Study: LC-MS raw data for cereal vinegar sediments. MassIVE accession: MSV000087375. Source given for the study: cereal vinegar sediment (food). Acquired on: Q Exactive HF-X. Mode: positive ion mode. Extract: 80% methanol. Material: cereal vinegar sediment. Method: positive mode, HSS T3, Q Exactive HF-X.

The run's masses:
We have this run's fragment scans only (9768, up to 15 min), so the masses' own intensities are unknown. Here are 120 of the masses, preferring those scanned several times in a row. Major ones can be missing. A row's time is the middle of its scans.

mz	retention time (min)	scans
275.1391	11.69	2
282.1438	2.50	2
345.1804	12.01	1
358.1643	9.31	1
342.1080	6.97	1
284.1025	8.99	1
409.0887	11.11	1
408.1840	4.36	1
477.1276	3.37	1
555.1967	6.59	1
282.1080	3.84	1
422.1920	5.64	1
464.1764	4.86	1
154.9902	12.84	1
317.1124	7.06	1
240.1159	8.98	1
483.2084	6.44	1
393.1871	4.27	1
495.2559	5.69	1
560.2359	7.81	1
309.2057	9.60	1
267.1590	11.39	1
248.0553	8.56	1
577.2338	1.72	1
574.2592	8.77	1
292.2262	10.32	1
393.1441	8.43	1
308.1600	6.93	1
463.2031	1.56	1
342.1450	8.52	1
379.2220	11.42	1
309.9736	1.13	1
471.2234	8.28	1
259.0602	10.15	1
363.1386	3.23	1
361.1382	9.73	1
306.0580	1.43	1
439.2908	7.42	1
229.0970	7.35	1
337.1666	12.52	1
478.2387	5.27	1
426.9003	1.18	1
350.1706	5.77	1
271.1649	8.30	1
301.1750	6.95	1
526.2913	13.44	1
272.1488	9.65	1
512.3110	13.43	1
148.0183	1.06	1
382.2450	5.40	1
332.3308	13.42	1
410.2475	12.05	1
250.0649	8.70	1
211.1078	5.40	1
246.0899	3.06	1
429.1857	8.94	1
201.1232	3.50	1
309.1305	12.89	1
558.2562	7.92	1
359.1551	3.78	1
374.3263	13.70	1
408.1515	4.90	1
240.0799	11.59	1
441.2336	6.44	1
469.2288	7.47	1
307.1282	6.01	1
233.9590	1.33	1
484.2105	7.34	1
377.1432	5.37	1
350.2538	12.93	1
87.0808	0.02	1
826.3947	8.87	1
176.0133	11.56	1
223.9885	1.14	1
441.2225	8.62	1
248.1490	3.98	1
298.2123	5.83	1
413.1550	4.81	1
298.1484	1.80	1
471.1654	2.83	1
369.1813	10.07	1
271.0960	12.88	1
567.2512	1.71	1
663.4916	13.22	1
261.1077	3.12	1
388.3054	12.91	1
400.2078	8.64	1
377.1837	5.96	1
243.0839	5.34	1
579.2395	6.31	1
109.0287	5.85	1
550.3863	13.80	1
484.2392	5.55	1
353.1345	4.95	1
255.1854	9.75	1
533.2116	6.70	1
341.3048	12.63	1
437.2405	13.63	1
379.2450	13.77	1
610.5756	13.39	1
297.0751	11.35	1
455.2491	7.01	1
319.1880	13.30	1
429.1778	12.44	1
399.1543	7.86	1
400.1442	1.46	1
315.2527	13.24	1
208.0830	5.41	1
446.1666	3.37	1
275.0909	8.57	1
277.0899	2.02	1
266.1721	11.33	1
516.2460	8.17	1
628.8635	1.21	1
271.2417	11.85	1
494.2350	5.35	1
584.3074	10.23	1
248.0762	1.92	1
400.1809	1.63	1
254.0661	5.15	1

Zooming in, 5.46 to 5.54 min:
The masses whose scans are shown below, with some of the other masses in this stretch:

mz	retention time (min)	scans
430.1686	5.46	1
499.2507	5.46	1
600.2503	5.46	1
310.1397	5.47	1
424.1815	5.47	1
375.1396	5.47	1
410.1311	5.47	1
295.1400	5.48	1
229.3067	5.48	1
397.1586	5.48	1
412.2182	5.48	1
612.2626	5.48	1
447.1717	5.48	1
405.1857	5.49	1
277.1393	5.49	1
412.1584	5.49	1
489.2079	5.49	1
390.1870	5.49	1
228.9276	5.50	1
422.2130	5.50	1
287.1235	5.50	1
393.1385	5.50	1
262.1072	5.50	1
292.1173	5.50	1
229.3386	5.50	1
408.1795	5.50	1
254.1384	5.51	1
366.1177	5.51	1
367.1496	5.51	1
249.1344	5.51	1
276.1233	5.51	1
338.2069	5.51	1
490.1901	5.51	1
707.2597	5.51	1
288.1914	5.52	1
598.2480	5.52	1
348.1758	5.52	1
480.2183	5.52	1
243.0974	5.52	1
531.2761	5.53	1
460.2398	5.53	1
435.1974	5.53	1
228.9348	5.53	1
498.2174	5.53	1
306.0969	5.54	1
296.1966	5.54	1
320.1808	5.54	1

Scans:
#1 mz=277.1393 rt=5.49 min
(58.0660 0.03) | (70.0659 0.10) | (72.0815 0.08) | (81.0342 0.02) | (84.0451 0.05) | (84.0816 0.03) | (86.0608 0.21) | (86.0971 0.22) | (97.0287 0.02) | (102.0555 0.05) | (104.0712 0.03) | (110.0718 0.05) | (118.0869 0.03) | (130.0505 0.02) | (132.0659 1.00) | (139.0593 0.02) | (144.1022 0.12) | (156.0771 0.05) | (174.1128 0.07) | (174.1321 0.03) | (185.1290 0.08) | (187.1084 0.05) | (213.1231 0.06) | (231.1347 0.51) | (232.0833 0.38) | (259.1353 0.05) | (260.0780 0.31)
Likely formula C11H20N2O6 ([M+H]+, ion C11H21N2O6+). Class: Carboxylic acids and derivatives.
Peak assignments: 232.0833 C9H14NO6+; 231.1347 C10H19N2O4+; 187.1084 C8H15N2O3+; 185.1290 C9H17N2O2+; 174.1128 C8H16NO3+; 144.1022 C7H14NO2+; 132.0659 C5H10NO3+; 102.0555 C4H8NO2+; 86.0971 C5H12N+; 86.0608 C4H8NO+; 84.0451 C4H6NO+; 72.0815 C4H10N+; 70.0659 C4H8N+

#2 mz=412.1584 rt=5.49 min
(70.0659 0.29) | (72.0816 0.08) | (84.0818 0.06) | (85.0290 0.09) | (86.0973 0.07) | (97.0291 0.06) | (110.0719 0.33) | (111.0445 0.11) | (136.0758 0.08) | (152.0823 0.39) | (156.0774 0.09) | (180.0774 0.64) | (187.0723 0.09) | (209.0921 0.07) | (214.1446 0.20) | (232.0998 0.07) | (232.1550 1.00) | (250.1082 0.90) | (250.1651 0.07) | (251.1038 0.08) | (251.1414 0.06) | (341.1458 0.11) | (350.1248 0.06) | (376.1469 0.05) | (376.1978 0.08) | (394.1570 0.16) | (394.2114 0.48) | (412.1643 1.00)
By mass alone: 156.0774 C6H10N3O2+, 152.0823 C7H10N3O+, 136.0758 C8H10NO+, 111.0445 C6H7O2+, 110.0719 C5H8N3+, 97.0291 C5H5O2+, 86.0973 C5H12N+, 85.0290 C4H5O2+, 70.0659 C4H8N+.

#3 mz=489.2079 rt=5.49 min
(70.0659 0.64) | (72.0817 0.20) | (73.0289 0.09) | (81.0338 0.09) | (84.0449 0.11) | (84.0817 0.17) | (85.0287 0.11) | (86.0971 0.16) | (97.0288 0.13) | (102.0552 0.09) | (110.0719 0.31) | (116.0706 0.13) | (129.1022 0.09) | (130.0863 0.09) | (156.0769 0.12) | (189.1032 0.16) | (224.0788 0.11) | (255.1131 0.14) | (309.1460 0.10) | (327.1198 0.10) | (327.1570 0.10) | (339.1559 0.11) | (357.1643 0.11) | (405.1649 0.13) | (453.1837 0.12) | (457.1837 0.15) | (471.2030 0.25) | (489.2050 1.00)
Losses from the precursor: CH4O to 457.1837, C6H10O5 to 327.1570, C6H12O6 to 309.1460. By mass alone: 156.0769 C6H10N3O2+, 130.0863 C6H12NO2+, 129.1022 C6H13N2O+, 116.0706 C5H10NO2+, 110.0719 C5H8N3+, 102.0552 C4H8NO2+, 97.0288 C5H5O2+, 86.0971 C5H12N+, 85.0287 C4H5O2+, 84.0449 C4H6NO+, 81.0338 C5H5O+, 73.0289 C3H5O2+, 70.0659 C4H8N+.

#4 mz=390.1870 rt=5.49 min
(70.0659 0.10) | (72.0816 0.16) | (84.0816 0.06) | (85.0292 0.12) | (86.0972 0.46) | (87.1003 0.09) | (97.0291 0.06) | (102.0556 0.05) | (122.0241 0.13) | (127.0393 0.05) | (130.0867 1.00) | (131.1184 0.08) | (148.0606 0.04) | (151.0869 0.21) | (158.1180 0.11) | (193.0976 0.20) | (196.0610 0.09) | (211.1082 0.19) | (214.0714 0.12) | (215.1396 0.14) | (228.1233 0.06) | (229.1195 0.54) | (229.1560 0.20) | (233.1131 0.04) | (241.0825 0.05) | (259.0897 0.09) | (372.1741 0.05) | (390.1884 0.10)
Best ion formula, uncertain: C16H28N3O8+.
Peak assignments: 390.1884 C16H28N3O8+ precursor; 241.0825 C10H13N2O5+; 229.1560 C11H21N2O3+; 229.1195 C10H17N2O4+; 228.1233 C11H18NO4+; 215.1396 C10H19N2O3+; 214.0714 C9H12NO5+; 211.1082 C10H15N2O3+; 196.0610 C9H10NO4+; 193.0976 C10H13N2O2+; 158.1180 C8H16NO2+; 151.0869 C8H11N2O+; 148.0606 C5H10NO4+; 131.1184 C6H15N2O+; 130.0867 C6H12NO2+; 127.0393 C6H7O3+; 122.0241 C6H4NO2+; 102.0556 C4H8NO2+; 97.0291 C5H5O2+; 86.0972 C5H12N+; 85.0292 C4H5O2+; 84.0816 C5H10N+; 72.0816 C4H10N+; 70.0659 C4H8N+

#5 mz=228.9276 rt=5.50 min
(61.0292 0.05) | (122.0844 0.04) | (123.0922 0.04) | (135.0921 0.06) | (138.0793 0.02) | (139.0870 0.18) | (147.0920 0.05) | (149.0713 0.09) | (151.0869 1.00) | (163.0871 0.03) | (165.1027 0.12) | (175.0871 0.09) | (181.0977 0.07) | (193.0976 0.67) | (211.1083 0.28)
Not annotated.

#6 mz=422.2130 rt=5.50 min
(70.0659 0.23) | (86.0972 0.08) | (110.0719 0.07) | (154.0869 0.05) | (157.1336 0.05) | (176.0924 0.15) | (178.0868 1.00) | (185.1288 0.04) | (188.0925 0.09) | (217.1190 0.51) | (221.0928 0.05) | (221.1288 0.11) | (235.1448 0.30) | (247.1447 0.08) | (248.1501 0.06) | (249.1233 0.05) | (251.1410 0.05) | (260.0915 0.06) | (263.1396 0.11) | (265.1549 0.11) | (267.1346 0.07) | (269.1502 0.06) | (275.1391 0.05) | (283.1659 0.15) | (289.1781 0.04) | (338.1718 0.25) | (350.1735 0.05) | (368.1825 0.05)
Tentative formulas, best first: C17H32N3O9+, score 0.26. By mass alone: 154.0869 C8H12NO2+, 110.0719 C5H8N3+, 86.0972 C5H12N+, 70.0659 C4H8N+.

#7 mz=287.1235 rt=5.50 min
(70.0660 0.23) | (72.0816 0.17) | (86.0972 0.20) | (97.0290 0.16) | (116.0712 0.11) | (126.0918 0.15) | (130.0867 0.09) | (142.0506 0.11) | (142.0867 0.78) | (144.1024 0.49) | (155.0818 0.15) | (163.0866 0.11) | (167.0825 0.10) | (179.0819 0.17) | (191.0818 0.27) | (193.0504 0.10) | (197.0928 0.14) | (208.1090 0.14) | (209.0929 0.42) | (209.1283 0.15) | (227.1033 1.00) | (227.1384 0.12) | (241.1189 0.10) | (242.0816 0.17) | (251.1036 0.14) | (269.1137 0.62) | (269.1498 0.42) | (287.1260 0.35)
Ion formula C12H19N2O6+; adduct and structure open.
Peak assignments: 287.1260 C12H19N2O6+ precursor; 269.1137 C12H17N2O5+; 251.1036 C12H15N2O4+; 241.1189 C11H17N2O4+; 227.1033 C10H15N2O4+; 209.0929 C10H13N2O3+; 197.0928 C9H13N2O3+; 193.0504 C10H9O4+; 191.0818 C10H11N2O2+; 179.0819 C9H11N2O2+; 167.0825 C8H11N2O2+; 163.0866 C9H11N2O+; 155.0818 C7H11N2O2+; 144.1024 C7H14NO2+; 142.0867 C7H12NO2+; 142.0506 C6H8NO3+; 130.0867 C6H12NO2+; 126.0918 C7H12NO+; 116.0712 C5H10NO2+; 97.0290 C5H5O2+; 86.0972 C5H12N+; 72.0816 C4H10N+; 70.0660 C4H8N+

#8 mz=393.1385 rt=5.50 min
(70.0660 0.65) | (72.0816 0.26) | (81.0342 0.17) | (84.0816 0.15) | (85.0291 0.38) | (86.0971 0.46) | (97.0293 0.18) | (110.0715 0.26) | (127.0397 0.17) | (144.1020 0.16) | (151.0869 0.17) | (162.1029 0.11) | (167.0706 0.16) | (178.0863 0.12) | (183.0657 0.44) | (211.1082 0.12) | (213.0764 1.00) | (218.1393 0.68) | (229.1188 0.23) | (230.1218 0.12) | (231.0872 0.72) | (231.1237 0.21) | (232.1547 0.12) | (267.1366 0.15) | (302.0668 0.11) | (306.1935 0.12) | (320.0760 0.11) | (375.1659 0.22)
Losses from the precursor: C6H10O5 to 231.0872, C6H12O6 to 213.0764. By mass alone: 162.1029 C9H12N3+, 151.0869 C8H11N2O+, 144.1020 C7H14NO2+, 127.0397 C6H7O3+, 110.0715 C5H8N3+, 97.0293 C5H5O2+, 86.0971 C5H12N+, 85.0291 C4H5O2+, 84.0816 C5H10N+, 81.0342 C5H5O+.

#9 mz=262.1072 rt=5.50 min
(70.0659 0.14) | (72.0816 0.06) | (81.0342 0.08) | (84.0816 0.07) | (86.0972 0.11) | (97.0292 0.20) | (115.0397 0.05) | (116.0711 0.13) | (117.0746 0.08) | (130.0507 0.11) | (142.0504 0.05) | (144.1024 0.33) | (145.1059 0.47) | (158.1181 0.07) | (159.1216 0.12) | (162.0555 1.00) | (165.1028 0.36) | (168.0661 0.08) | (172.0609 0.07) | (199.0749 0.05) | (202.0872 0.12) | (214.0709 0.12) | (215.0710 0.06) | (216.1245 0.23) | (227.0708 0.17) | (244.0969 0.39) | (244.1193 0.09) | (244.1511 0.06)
Losses from the precursor: H2O to 244.0969, H2O + NH3 to 227.0708, C2H4O2 to 202.0872. By mass alone: 168.0661 C8H10NO3+, 158.1181 C8H16NO2+, 144.1024 C7H14NO2+, 142.0504 C6H8NO3+, 130.0507 C5H8NO3+, 116.0711 C5H10NO2+, 115.0397 C5H7O3+, 97.0292 C5H5O2+, 86.0972 C5H12N+, 84.0816 C5H10N+, 81.0342 C5H5O+, 72.0816 C4H10N+, 70.0659 C4H8N+.

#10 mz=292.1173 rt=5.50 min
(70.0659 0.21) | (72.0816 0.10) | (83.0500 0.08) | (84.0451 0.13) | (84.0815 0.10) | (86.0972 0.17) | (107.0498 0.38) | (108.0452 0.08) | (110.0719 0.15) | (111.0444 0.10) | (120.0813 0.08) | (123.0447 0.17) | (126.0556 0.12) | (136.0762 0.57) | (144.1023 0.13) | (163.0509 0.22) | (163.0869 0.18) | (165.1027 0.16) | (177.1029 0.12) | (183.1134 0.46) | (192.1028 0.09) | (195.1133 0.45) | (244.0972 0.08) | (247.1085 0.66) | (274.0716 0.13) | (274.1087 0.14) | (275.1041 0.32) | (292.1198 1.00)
Best ion formula, uncertain: C15H18NO5+. A better scan would help confirm this.

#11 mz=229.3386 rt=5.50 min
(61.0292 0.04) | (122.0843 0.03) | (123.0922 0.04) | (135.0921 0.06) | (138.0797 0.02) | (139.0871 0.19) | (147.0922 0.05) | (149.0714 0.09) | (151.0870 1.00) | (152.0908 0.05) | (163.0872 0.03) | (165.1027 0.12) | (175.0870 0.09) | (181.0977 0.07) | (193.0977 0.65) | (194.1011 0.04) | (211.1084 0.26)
Unknown.

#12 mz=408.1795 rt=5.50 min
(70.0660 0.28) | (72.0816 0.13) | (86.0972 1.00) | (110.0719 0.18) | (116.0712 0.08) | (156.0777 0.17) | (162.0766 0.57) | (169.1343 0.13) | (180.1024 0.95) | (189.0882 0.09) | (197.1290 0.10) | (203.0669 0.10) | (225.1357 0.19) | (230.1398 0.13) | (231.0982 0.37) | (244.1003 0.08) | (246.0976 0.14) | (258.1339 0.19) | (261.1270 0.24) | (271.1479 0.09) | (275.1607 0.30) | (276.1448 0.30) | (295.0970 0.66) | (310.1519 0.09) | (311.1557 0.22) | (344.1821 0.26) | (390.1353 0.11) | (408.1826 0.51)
Tentative formulas, best first: C16H30N3O7S+, score 0.22. By mass alone: 169.1343 C9H17N2O+, 162.0766 C6H12NO4+, 156.0777 C6H10N3O2+, 116.0712 C5H10NO2+, 110.0719 C5H8N3+, 86.0972 C5H12N+, 72.0816 C4H10N+.

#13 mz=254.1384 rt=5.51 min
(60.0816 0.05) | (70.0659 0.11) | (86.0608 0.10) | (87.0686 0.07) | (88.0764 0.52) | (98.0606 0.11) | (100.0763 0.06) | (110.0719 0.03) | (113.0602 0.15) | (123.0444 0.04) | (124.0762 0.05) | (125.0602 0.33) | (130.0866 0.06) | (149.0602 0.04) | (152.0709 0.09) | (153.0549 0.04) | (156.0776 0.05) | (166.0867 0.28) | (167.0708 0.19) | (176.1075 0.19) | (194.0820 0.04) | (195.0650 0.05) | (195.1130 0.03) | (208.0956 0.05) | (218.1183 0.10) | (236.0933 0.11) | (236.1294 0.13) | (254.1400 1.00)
Likely formula C13H19NO4 ([M+H]+, ion C13H20NO4+).
Peak assignments: 254.1400 C13H20NO4+ precursor; 236.1294 C13H18NO3+; 218.1183 C13H16NO2+; 195.0650 C10H11O4+; 194.0820 C10H12NO3+; 176.1075 C11H14NO+; 167.0708 C9H11O3+; 166.0867 C9H12NO2+; 153.0549 C8H9O3+; 152.0709 C8H10NO2+; 149.0602 C9H9O2+; 130.0866 C6H12NO2+; 125.0602 C7H9O2+; 124.0762 C7H10NO+; 123.0444 C7H7O2+; 113.0602 C6H9O2+; 100.0763 C5H10NO+; 98.0606 C5H8NO+; 88.0764 C4H10NO+; 86.0608 C4H8NO+; 70.0659 C4H8N+; 60.0816 C3H10N+

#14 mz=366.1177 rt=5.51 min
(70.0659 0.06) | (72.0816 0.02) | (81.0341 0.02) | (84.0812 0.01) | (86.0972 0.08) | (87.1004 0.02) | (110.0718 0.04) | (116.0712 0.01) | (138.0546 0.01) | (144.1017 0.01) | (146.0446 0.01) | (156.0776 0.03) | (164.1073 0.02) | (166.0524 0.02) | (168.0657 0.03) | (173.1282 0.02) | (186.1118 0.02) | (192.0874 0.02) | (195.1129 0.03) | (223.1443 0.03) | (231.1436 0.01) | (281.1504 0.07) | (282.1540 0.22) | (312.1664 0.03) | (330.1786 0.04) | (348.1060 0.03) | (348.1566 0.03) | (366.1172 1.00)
By mass alone: 164.1073 C10H14NO+, 156.0776 C6H10N3O2+, 116.0712 C5H10NO2+, 110.0718 C5H8N3+, 86.0972 C5H12N+, 84.0812 C5H10N+, 81.0341 C5H5O+, 70.0659 C4H8N+.

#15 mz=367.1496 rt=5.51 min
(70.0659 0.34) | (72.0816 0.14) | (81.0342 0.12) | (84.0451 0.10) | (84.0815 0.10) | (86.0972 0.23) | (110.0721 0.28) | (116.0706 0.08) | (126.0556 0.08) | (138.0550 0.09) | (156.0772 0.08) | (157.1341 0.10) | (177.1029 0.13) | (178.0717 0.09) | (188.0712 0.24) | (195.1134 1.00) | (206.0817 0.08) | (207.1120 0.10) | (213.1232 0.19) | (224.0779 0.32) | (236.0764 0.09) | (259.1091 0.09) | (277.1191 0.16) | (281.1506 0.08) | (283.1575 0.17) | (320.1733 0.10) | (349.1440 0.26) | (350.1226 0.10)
Tentative formulas, best first: C17H23N2O7+, score 0.83. Assuming C17H23N2O7+: fragments: 281.1506 C14H21N2O4+, 277.1191 C14H17N2O4+, 259.1091 C14H15N2O3+, 224.0779 C7H14NO7+, 206.0817 C11H12NO3+, 195.1134 C10H15N2O2+, 188.0712 C11H10NO2+, 178.0717 C6H12NO5+, 177.1029 C10H13N2O+, 157.1341 C8H17N2O+, 138.0550 C7H8NO2+, 126.0556 C6H8NO2+, 116.0706 C5H10NO2+, 86.0972 C5H12N+, 84.0815 C5H10N+, 84.0451 C4H6NO+, 81.0342 C5H5O+, 72.0816 C4H10N+, 70.0659 C4H8N+.

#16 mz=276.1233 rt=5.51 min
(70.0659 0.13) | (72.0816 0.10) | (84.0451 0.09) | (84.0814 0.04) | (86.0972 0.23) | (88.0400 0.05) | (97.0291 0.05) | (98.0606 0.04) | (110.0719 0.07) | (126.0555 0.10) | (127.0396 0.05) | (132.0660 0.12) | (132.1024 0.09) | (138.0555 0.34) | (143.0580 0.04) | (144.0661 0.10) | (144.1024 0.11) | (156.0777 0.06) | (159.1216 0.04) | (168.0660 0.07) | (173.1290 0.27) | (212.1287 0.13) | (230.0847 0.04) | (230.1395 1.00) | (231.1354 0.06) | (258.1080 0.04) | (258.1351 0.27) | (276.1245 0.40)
By mass alone: 173.1290 C8H17N2O2+, 168.0660 C8H10NO3+, 156.0777 C6H10N3O2+, 144.1024 C7H14NO2+, 144.0661 C6H10NO3+, 138.0555 C7H8NO2+, 132.0660 C5H10NO3+, 126.0555 C6H8NO2+, 110.0719 C5H8N3+, 88.0400 C3H6NO2+, 86.0972 C5H12N+, 84.0451 C4H6NO+, 72.0816 C4H10N+, 70.0659 C4H8N+.

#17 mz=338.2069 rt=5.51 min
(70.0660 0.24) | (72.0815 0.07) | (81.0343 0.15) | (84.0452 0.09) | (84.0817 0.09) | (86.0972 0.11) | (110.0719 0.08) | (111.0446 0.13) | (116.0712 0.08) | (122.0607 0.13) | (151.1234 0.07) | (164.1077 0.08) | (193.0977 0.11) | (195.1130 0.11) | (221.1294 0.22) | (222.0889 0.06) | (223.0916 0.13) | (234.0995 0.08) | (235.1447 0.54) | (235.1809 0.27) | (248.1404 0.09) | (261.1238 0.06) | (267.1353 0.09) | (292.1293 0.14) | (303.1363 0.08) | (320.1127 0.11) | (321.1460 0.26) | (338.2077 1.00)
By mass alone: 164.1077 C10H14NO+, 151.1234 C9H15N2+, 122.0607 C7H8NO+, 116.0712 C5H10NO2+, 111.0446 C6H7O2+, 110.0719 C5H8N3+, 86.0972 C5H12N+, 84.0817 C5H10N+, 84.0452 C4H6NO+, 81.0343 C5H5O+, 72.0815 C4H10N+.

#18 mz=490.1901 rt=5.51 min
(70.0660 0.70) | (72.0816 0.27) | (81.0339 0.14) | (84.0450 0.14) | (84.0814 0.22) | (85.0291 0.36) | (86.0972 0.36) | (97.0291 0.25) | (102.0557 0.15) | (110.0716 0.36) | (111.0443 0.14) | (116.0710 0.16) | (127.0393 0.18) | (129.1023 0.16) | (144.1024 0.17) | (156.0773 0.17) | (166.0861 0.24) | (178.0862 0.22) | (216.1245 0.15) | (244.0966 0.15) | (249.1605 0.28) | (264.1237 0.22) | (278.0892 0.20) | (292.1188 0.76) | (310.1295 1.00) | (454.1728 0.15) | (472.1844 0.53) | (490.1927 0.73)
Best ion formula, uncertain: C21H32NO12+. A better scan would help confirm this.
Candidates for C21H31NO12 [M+H]+, with the chance of each: O=C(O)C(Cc1ccccc1)NCC1(O)OCC(O)C(OC2OC(CO)C(O)C(O)C2O)C1O 0.13; O=C(O)C(Cc1ccccc1)NCC1(O)OC(CO)C(OC2OC(CO)C(O)C(O)C2O)C1O (in silico) 0.03; not listed 0.84
Peak assignments: 490.1927 C21H32NO12+ precursor; 472.1844 C21H30NO11+; 454.1728 C21H28NO10+; 310.1295 C15H20NO6+; 292.1188 C15H18NO5+; 278.0892 C10H16NO8+; 264.1237 C14H18NO4+; 216.1245 C10H18NO4+; 178.0862 C10H12NO2+; 166.0861 C9H12NO2+; 144.1024 C7H14NO2+; 127.0393 C6H7O3+; 116.0710 C5H10NO2+; 111.0443 C6H7O2+; 102.0557 C4H8NO2+; 97.0291 C5H5O2+; 86.0972 C5H12N+; 85.0291 C4H5O2+; 84.0814 C5H10N+; 84.0450 C4H6NO+; 81.0339 C5H5O+; 72.0816 C4H10N+; 70.0660 C4H8N+

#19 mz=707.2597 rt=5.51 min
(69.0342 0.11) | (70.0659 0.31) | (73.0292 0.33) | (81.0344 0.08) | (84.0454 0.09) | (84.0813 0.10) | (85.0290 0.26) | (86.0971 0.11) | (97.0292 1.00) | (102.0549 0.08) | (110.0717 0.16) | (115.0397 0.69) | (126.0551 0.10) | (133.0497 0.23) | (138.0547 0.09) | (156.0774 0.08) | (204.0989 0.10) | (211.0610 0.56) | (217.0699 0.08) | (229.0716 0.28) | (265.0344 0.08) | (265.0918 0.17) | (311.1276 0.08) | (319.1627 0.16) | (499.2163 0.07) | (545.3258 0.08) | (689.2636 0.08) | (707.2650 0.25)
By mass alone: 156.0774 C6H10N3O2+, 126.0551 C6H8NO2+, 115.0397 C5H7O3+, 110.0717 C5H8N3+, 102.0549 C4H8NO2+, 97.0292 C5H5O2+, 86.0971 C5H12N+, 85.0290 C4H5O2+, 84.0813 C5H10N+, 73.0292 C3H5O2+, 70.0659 C4H8N+, 69.0342 C4H5O+.

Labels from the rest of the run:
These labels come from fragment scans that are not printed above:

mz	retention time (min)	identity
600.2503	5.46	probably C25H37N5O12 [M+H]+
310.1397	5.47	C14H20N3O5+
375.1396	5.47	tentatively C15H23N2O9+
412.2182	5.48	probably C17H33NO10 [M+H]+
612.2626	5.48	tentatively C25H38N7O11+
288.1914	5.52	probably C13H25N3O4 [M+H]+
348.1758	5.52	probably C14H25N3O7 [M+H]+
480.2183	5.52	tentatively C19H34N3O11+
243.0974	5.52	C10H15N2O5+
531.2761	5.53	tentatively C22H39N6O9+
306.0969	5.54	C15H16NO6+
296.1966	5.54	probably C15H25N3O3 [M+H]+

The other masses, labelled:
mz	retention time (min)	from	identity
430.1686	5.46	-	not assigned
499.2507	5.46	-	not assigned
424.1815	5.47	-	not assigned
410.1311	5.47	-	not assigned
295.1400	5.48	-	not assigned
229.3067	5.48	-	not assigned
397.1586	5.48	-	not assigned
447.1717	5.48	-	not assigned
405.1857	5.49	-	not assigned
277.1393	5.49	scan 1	probably C11H20N2O6 [M+H]+
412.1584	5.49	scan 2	not assigned
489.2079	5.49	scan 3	not assigned
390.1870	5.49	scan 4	tentatively C16H28N3O8+
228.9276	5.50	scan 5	not assigned
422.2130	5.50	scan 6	not assigned
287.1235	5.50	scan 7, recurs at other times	C12H19N2O6+ (perhaps background, or a peak's tail)
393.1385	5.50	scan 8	not assigned
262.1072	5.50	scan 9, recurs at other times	not assigned (perhaps background, or a peak's tail)
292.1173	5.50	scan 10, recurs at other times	tentatively C15H18NO5+ (perhaps background, or a peak's tail)
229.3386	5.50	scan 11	not assigned
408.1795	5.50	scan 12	not assigned
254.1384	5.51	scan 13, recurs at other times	probably C13H19NO4 [M+H]+ (perhaps background, or a peak's tail)
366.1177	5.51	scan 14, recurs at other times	not assigned (perhaps background, or a peak's tail)
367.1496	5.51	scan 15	not assigned
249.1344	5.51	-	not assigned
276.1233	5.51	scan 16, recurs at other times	not assigned (perhaps background, or a peak's tail)
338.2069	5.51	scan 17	not assigned
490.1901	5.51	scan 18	tentatively C21H32NO12+
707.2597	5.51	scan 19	not assigned
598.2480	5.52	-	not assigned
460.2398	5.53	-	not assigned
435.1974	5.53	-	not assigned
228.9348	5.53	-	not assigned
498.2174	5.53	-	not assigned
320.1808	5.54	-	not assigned